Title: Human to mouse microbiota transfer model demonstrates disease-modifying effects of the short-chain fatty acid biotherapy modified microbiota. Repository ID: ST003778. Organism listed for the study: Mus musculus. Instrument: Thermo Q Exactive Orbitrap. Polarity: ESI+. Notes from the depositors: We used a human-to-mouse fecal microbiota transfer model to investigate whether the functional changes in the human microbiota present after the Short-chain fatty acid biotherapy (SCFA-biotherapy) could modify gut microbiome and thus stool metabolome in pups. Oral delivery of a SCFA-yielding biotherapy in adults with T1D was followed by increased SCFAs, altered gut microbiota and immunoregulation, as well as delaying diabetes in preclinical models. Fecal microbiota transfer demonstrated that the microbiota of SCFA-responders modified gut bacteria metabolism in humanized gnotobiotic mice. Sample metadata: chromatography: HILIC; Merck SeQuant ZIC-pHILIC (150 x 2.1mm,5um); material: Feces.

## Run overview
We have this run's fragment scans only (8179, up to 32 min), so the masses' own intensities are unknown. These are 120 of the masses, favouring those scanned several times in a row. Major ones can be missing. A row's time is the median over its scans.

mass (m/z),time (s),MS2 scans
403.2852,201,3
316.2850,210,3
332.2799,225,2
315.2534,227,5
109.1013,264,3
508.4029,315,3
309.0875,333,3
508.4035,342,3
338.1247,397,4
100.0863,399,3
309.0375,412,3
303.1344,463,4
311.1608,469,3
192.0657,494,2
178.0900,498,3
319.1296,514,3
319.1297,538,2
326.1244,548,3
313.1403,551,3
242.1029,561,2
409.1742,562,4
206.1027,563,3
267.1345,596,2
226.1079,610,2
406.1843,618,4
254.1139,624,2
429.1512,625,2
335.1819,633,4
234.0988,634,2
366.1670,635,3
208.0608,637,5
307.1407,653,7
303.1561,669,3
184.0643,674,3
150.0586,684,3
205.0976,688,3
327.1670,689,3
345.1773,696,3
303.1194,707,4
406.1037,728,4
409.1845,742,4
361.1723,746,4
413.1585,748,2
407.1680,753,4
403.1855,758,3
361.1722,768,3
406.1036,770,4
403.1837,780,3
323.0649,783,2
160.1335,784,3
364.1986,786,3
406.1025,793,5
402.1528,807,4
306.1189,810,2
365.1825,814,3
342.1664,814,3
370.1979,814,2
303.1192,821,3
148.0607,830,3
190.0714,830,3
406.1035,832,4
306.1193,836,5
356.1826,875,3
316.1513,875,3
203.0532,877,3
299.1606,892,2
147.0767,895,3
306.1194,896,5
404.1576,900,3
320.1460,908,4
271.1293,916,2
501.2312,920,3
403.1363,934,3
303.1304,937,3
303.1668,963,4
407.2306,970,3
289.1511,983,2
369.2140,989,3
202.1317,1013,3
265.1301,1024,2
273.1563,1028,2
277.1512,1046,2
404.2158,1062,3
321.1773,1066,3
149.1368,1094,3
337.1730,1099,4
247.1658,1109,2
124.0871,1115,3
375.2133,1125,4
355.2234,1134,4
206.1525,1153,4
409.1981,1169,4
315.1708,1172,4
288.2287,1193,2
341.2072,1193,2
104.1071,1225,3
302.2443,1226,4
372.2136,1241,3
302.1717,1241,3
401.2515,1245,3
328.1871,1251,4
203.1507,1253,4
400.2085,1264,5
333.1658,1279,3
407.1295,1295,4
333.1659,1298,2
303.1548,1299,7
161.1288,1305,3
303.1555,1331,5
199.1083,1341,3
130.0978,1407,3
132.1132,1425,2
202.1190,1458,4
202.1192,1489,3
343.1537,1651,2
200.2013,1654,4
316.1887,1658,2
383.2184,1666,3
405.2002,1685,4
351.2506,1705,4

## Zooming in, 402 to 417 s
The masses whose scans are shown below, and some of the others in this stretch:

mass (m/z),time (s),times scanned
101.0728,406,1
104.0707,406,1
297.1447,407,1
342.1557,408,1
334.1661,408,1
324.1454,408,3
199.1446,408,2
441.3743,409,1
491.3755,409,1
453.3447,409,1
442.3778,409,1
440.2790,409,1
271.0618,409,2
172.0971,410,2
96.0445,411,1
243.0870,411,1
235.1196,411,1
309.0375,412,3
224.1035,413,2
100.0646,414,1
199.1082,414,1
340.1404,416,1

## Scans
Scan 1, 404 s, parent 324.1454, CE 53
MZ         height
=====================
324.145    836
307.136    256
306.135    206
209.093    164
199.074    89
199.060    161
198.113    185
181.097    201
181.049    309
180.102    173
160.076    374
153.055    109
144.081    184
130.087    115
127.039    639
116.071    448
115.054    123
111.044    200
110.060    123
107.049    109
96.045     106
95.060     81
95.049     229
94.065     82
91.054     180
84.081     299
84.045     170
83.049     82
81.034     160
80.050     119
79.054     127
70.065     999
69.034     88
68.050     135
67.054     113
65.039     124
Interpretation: Ion formula probably C16H22NO6+. This ion alone may not settle the call. Estimated probability 0.71. The spectrum may be mixed.
Assigned peaks: 65.039: C5H5+; 67.054: C5H7+; 68.050: C4H6N+; 69.034: C4H5O+; 70.065: C4H8N+; 79.054: C6H7+; 80.050: C5H6N+; 81.034: C5H5O+; 83.049: C5H7O+; 84.045: C4H6NO+; 84.081: C5H10N+; 91.054: C7H7+; 94.065: C6H8N+; 95.049: C6H7O+; 96.045: C5H6NO+; 107.049: C7H7O+; 110.060: C6H8NO+; 111.044: C6H7O2+; 115.054: C9H7+; 116.071: C5H10NO2+; 127.039: C6H7O3+; 130.087: C6H12NO2+; 144.081: C10H10N+; 153.055: C8H9O3+; 160.076: C10H10NO+; 180.102: C10H14NO2+; 181.049: C9H9O4+; 198.113: C10H16NO3+; 199.060: C9H11O5+; 306.135: C16H20NO5+; 324.145: C16H22NO6+ precursor

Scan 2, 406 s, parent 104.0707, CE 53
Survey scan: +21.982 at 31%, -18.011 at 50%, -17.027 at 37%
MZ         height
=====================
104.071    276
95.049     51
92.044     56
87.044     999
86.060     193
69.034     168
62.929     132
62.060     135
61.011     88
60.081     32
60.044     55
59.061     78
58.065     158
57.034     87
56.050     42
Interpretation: Likely formula C4H9NO2 ([M+H]+, ion C4H10NO2+). Estimated probability 0.91.
Possible structures for C4H9NO2 [M+H]+ (probability): gamma-Aminobutyric acid, NCCCC(=O)O (36%); other (64%)
Assigned peaks: 56.050: C3H6N+; 57.034: C3H5O+; 58.065: C3H8N+; 60.044: C2H6NO+; 62.060: C2H8NO+; 69.034: C4H5O+; 86.060: C4H8NO+; 87.044: C4H7O2+; 104.071: C4H10NO2+ precursor

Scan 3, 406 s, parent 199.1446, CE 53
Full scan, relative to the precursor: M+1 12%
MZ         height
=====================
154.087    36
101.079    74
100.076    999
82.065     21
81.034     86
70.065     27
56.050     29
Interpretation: Composition C10H19N2O2+; not identified further. Estimated probability 1.00.
Assigned peaks: 81.034: C5H5O+; 100.076: C5H10NO+

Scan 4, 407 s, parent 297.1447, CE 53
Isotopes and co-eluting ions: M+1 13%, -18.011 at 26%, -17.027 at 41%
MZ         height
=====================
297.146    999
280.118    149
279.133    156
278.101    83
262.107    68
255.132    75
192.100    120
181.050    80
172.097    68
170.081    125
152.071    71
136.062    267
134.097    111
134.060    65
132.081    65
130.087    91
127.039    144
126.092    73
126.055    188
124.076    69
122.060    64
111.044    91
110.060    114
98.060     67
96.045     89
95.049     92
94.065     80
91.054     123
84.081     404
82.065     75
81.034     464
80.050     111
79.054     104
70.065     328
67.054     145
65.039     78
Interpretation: Composition C14H21N2O5+; not identified further. Estimated probability 0.99.
Assigned peaks: 65.039: C5H5+; 67.054: C5H7+; 70.065: C4H8N+; 79.054: C6H7+; 80.050: C5H6N+; 81.034: C5H5O+; 82.065: C5H8N+; 84.081: C5H10N+; 91.054: C7H7+; 94.065: C6H8N+; 95.049: C6H7O+; 96.045: C5H6NO+; 98.060: C5H8NO+; 110.060: C6H8NO+; 111.044: C6H7O2+; 122.060: C7H8NO+; 124.076: C7H10NO+; 126.055: C6H8NO2+; 126.092: C7H12NO+; 127.039: C6H7O3+; 130.087: C6H12NO2+; 132.081: C9H10N+; 134.060: C8H8NO+; 134.097: C9H12N+; 152.071: C8H10NO2+; 170.081: C8H12NO3+; 172.097: C8H14NO3+; 181.050: C9H9O4+; 280.118: C14H18NO5+; 297.146: C14H21N2O5+ precursor

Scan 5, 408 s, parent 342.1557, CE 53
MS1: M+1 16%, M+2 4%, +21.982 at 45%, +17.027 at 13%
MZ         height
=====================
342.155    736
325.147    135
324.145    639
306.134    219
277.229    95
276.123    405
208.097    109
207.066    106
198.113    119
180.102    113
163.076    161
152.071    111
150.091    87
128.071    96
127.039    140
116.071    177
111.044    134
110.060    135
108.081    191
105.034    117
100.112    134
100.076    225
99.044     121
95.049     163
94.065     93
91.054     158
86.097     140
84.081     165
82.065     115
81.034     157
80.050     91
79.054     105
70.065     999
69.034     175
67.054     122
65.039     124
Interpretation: Likely formula C16H23NO7 ([M+H]+, ion C16H24NO7+). Estimated probability 0.78.
Assigned peaks: 65.039: C5H5+; 67.054: C5H7+; 69.034: C4H5O+; 70.065: C4H8N+; 79.054: C6H7+; 80.050: C5H6N+; 81.034: C5H5O+; 82.065: C5H8N+; 84.081: C5H10N+; 86.097: C5H12N+; 91.054: C7H7+; 94.065: C6H8N+; 95.049: C6H7O+; 99.044: C5H7O2+; 100.076: C5H10NO+; 100.112: C6H14N+; 105.034: C7H5O+; 108.081: C7H10N+; 110.060: C6H8NO+; 111.044: C6H7O2+; 116.071: C5H10NO2+; 127.039: C6H7O3+; 128.071: C6H10NO2+; 150.091: C9H12NO+; 152.071: C8H10NO2+; 163.076: C10H11O2+; 180.102: C10H14NO2+; 198.113: C10H16NO3+; 207.066: C11H11O4+; 208.097: C11H14NO3+; 276.123: C15H18NO4+; 306.134: C16H20NO5+; 324.145: C16H22NO6+; 342.155: C16H24NO7+ precursor

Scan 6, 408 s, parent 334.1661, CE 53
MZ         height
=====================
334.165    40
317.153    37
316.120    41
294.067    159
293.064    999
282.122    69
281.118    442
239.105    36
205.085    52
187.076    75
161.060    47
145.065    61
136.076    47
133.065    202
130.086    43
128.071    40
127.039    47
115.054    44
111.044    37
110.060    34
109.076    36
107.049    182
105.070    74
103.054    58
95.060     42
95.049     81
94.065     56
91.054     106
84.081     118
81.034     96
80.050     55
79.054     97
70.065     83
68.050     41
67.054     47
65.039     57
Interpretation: Fragments with one fitting formula: 107.049 C7H7O+, 105.070 C8H9+, 103.054 C8H7+, 95.049 C6H7O+, 94.065 C6H8N+, 91.054 C7H7+, 84.081 C5H10N+, 81.034 C5H5O+, 80.050 C5H6N+, 79.054 C6H7+, 70.065 C4H8N+, 65.039 C5H5+. Formula: undetermined. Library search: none. The spectrum may be mixed.

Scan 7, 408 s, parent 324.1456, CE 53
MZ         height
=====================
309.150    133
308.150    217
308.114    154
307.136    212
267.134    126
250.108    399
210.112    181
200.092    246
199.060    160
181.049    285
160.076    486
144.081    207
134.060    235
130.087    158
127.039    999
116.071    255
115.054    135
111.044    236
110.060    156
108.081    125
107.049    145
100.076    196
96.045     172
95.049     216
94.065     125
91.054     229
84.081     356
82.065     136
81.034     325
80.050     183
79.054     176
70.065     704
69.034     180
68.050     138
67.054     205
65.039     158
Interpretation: Ion formula probably C16H22NO6+. This ion alone may not settle the call. Estimated probability 0.67. The spectrum may be mixed.
Assigned peaks: 65.039: C5H5+; 67.054: C5H7+; 68.050: C4H6N+; 69.034: C4H5O+; 70.065: C4H8N+; 79.054: C6H7+; 80.050: C5H6N+; 81.034: C5H5O+; 82.065: C5H8N+; 84.081: C5H10N+; 91.054: C7H7+; 94.065: C6H8N+; 95.049: C6H7O+; 96.045: C5H6NO+; 100.076: C5H10NO+; 107.049: C7H7O+; 108.081: C7H10N+; 110.060: C6H8NO+; 111.044: C6H7O2+; 115.054: C9H7+; 116.071: C5H10NO2+; 127.039: C6H7O3+; 130.087: C6H12NO2+; 134.060: C8H8NO+; 144.081: C10H10N+; 160.076: C10H10NO+; 199.060: C9H11O5+; 200.092: C9H14NO4+; 210.112: C11H16NO3+; 250.108: C13H16NO4+; 308.114: C15H18NO6+

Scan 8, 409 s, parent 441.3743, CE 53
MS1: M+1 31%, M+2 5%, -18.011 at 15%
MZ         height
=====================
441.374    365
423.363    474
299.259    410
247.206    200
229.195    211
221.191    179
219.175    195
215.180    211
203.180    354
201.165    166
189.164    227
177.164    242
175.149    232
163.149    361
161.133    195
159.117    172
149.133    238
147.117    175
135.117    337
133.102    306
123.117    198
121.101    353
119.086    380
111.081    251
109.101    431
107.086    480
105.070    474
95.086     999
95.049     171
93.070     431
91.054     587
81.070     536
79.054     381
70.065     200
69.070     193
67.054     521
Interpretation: Formula only (level 4): ion C30H49O2+; adduct uncertain.
Assigned peaks: 67.054: C5H7+; 69.070: C5H9+; 79.054: C6H7+; 81.070: C6H9+; 91.054: C7H7+; 93.070: C7H9+; 95.049: C6H7O+; 95.086: C7H11+; 105.070: C8H9+; 107.086: C8H11+; 109.101: C8H13+; 111.081: C7H11O+; 119.086: C9H11+; 121.101: C9H13+; 123.117: C9H15+; 133.102: C10H13+; 135.117: C10H15+; 147.117: C11H15+; 149.133: C11H17+; 159.117: C12H15+; 161.133: C12H17+; 163.149: C12H19+; 175.149: C13H19+; 177.164: C13H21+; 189.164: C14H21+; 201.165: C15H21+; 203.180: C15H23+; 215.180: C16H23+; 219.175: C15H23O+; 221.191: C15H25O+; 229.195: C17H25+; 247.206: C17H27O+; 423.363: C30H47O+; 441.374: C30H49O2+ precursor

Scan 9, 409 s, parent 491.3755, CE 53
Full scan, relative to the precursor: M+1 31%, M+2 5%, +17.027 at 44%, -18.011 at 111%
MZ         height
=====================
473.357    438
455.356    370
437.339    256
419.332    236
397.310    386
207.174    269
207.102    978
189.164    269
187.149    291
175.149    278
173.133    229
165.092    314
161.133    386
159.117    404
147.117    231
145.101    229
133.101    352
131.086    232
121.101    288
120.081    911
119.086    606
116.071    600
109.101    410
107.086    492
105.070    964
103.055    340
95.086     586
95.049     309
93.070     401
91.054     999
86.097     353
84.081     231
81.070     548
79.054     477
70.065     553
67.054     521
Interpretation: Fragments with one fitting formula: 173.133 C13H17+, 165.092 C10H13O2+, 161.133 C12H17+, 159.117 C12H15+, 147.117 C11H15+, 145.101 C11H13+, 133.101 C10H13+, 131.086 C10H11+, 121.101 C9H13+, 120.081 C8H10N+, 119.086 C9H11+, 116.071 C5H10NO2+, 109.101 C8H13+, 107.086 C8H11+, 105.070 C8H9+, 103.055 C8H7+, 95.086 C7H11+, 95.049 C6H7O+, 93.070 C7H9+, 91.054 C7H7+, 86.097 C5H12N+, 84.081 C5H10N+, 81.070 C6H9+, 79.054 C6H7+, 70.065 C4H8N+, 67.054 C5H7+. Formula: undetermined. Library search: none.

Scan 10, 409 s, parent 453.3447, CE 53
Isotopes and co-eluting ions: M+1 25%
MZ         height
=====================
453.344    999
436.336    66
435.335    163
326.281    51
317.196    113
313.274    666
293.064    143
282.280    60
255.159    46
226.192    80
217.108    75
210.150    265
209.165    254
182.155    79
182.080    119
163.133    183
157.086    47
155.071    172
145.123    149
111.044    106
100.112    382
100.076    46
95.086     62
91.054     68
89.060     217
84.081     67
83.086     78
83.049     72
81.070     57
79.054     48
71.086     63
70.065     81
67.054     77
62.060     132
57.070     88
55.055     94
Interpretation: Ion formula probably C24H45N4O4+. Estimated probability 0.71.
Assigned peaks: 55.055: C4H7+; 57.070: C4H9+; 62.060: C2H8NO+; 67.054: C5H7+; 70.065: C4H8N+; 71.086: C5H11+; 79.054: C6H7+; 81.070: C6H9+; 83.049: C5H7O+; 83.086: C6H11+; 84.081: C5H10N+; 91.054: C7H7+; 95.086: C7H11+; 100.076: C5H10NO+; 100.112: C6H14N+; 111.044: C6H7O2+; 145.123: C8H17O2+; 155.071: C8H11O3+; 157.086: C8H13O3+; 163.133: C8H19O3+; 182.080: C7H10N4O2+•; 182.155: C11H20NO+; 209.165: C12H21N2O+; 210.150: C12H20NO2+; 217.108: C11H13N4O+; 226.192: C12H24N3O+; 255.159: C14H23O4+; 282.280: C18H36NO+; 313.274: C19H37O3+; 326.281: C18H36N3O2+; 435.335: C24H43N4O3+; 453.344: C24H45N4O4+ precursor

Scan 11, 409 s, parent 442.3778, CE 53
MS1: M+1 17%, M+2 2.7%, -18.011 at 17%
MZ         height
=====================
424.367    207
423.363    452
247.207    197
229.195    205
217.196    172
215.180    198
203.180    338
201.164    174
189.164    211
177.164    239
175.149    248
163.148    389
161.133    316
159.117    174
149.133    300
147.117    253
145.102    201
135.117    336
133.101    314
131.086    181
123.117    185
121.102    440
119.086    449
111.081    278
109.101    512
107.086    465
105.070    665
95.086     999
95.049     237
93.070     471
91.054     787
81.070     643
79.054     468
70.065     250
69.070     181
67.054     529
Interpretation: Fragments with one fitting formula: 163.148 C12H19+, 161.133 C12H17+, 159.117 C12H15+, 149.133 C11H17+, 147.117 C11H15+, 145.102 C11H13+, 135.117 C10H15+, 133.101 C10H13+, 131.086 C10H11+, 123.117 C9H15+, 121.102 C9H13+, 119.086 C9H11+, 111.081 C7H11O+, 109.101 C8H13+, 107.086 C8H11+, 105.070 C8H9+, 95.086 C7H11+, 95.049 C6H7O+, 93.070 C7H9+, 91.054 C7H7+, 81.070 C6H9+, 79.054 C6H7+, 70.065 C4H8N+, 69.070 C5H9+, 67.054 C5H7+. Formula: undetermined. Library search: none.

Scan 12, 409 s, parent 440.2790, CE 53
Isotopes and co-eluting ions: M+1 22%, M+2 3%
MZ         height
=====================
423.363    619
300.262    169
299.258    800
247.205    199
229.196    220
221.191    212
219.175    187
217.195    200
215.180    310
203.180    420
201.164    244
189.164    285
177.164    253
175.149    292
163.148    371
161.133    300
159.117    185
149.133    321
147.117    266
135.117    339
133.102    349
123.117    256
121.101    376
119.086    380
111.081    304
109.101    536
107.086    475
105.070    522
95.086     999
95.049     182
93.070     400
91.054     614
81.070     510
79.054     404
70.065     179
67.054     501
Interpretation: Fragments are those of a lysophosphatidylethanolamine. Mass fits LPE 15:0, C20H42NO7P, as [M+H]+.
Assigned peaks: 67.054: C5H7+; 70.065: C4H8N+; 79.054: C6H7+; 81.070: C6H9+; 91.054: C7H7+; 93.070: C7H9+; 95.049: C6H7O+; 95.086: C7H11+; 105.070: C8H9+; 107.086: C8H11+; 109.101: C8H13+; 111.081: C7H11O+; 119.086: C9H11+; 121.101: C9H13+; 123.117: C9H15+; 133.102: C10H13+; 135.117: C10H15+; 147.117: C11H15+; 149.133: C11H17+; 159.117: C12H15+; 161.133: C12H17+; 163.148: C12H19+; 175.149: C13H19+; 177.164: C13H21+; 189.164: C14H21+; 201.164: C15H21+; 203.180: C15H23+; 215.180: C16H23+; 217.195: C16H25+; 219.175: C15H23O+; 221.191: C15H25O+; 229.196: C17H25+; 247.205: C17H27O+; 299.258: C18H35O3+

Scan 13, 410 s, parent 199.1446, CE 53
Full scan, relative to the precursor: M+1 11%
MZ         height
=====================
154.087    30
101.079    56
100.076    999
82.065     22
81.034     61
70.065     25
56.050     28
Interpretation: Composition C10H19N2O2+; not identified further. Estimated probability 1.00.
Assigned peaks: 81.034: C5H5O+; 100.076: C5H10NO+

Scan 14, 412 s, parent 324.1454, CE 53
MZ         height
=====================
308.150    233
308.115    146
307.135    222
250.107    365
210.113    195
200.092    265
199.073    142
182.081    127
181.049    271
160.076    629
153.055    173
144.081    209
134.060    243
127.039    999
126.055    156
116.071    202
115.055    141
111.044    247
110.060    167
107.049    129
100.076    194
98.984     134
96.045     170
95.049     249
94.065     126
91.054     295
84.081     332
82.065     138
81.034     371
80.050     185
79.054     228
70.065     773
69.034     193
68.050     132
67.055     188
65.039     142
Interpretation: Ion formula probably C16H22NO6+. This ion alone may not settle the call. Estimated probability 0.71. The spectrum may be mixed.
Assigned peaks: 65.039: C5H5+; 67.055: C5H7+; 68.050: C4H6N+; 69.034: C4H5O+; 70.065: C4H8N+; 79.054: C6H7+; 80.050: C5H6N+; 81.034: C5H5O+; 82.065: C5H8N+; 84.081: C5H10N+; 91.054: C7H7+; 94.065: C6H8N+; 95.049: C6H7O+; 96.045: C5H6NO+; 100.076: C5H10NO+; 107.049: C7H7O+; 110.060: C6H8NO+; 111.044: C6H7O2+; 115.055: C9H7+; 116.071: C5H10NO2+; 126.055: C6H8NO2+; 127.039: C6H7O3+; 134.060: C8H8NO+; 144.081: C10H10N+; 153.055: C8H9O3+; 160.076: C10H10NO+; 182.081: C9H12NO3+; 200.092: C9H14NO4+; 210.113: C11H16NO3+; 250.107: C13H16NO4+

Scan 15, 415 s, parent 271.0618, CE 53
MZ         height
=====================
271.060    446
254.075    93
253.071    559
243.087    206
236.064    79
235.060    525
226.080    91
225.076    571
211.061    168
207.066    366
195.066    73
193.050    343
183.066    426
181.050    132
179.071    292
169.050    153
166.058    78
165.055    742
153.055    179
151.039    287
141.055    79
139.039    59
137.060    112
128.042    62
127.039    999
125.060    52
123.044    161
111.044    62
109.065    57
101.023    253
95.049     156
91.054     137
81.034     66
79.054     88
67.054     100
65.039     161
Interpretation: Fragments with one fitting formula: 169.050 C8H9O4+, 141.055 C7H9O3+, 139.039 C7H7O3+, 137.060 C8H9O2+, 127.039 C6H7O3+, 125.060 C7H9O2+, 123.044 C7H7O2+, 111.044 C6H7O2+, 101.023 C4H5O3+, 95.049 C6H7O+, 91.054 C7H7+, 81.034 C5H5O+, 79.054 C6H7+, 67.054 C5H7+, 65.039 C5H5+. Formula: undetermined. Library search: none. The spectrum may be mixed.

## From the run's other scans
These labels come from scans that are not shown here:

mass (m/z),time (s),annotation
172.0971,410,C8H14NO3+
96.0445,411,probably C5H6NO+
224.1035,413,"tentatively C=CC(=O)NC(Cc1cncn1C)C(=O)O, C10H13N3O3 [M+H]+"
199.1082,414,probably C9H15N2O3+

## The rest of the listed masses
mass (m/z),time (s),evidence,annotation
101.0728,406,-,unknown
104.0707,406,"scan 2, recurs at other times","probably C4H9NO2 [M+H]+ (perhaps background, or a peak's tail)"
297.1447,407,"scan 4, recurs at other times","C14H21N2O5+ (perhaps background, or a peak's tail)"
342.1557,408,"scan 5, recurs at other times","probably C16H23NO7 [M+H]+ (perhaps background, or a peak's tail)"
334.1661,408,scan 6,unknown
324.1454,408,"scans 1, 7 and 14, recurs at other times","tentatively C16H22NO6+ (the spectrum may be mixed) (perhaps background, or a peak's tail)"
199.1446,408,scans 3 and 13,C10H19N2O2+
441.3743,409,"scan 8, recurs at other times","C30H49O2+ (perhaps background, or a peak's tail)"
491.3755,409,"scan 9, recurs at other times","unknown (perhaps background, or a peak's tail)"
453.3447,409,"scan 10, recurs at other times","tentatively C24H45N4O4+ (perhaps background, or a peak's tail)"
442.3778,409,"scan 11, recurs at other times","unknown (perhaps background, or a peak's tail)"
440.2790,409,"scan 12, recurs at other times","LPE 15:0, C20H42NO7P [M+H]+ (perhaps background, or a peak's tail)"
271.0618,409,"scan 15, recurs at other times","unknown (perhaps background, or a peak's tail)"
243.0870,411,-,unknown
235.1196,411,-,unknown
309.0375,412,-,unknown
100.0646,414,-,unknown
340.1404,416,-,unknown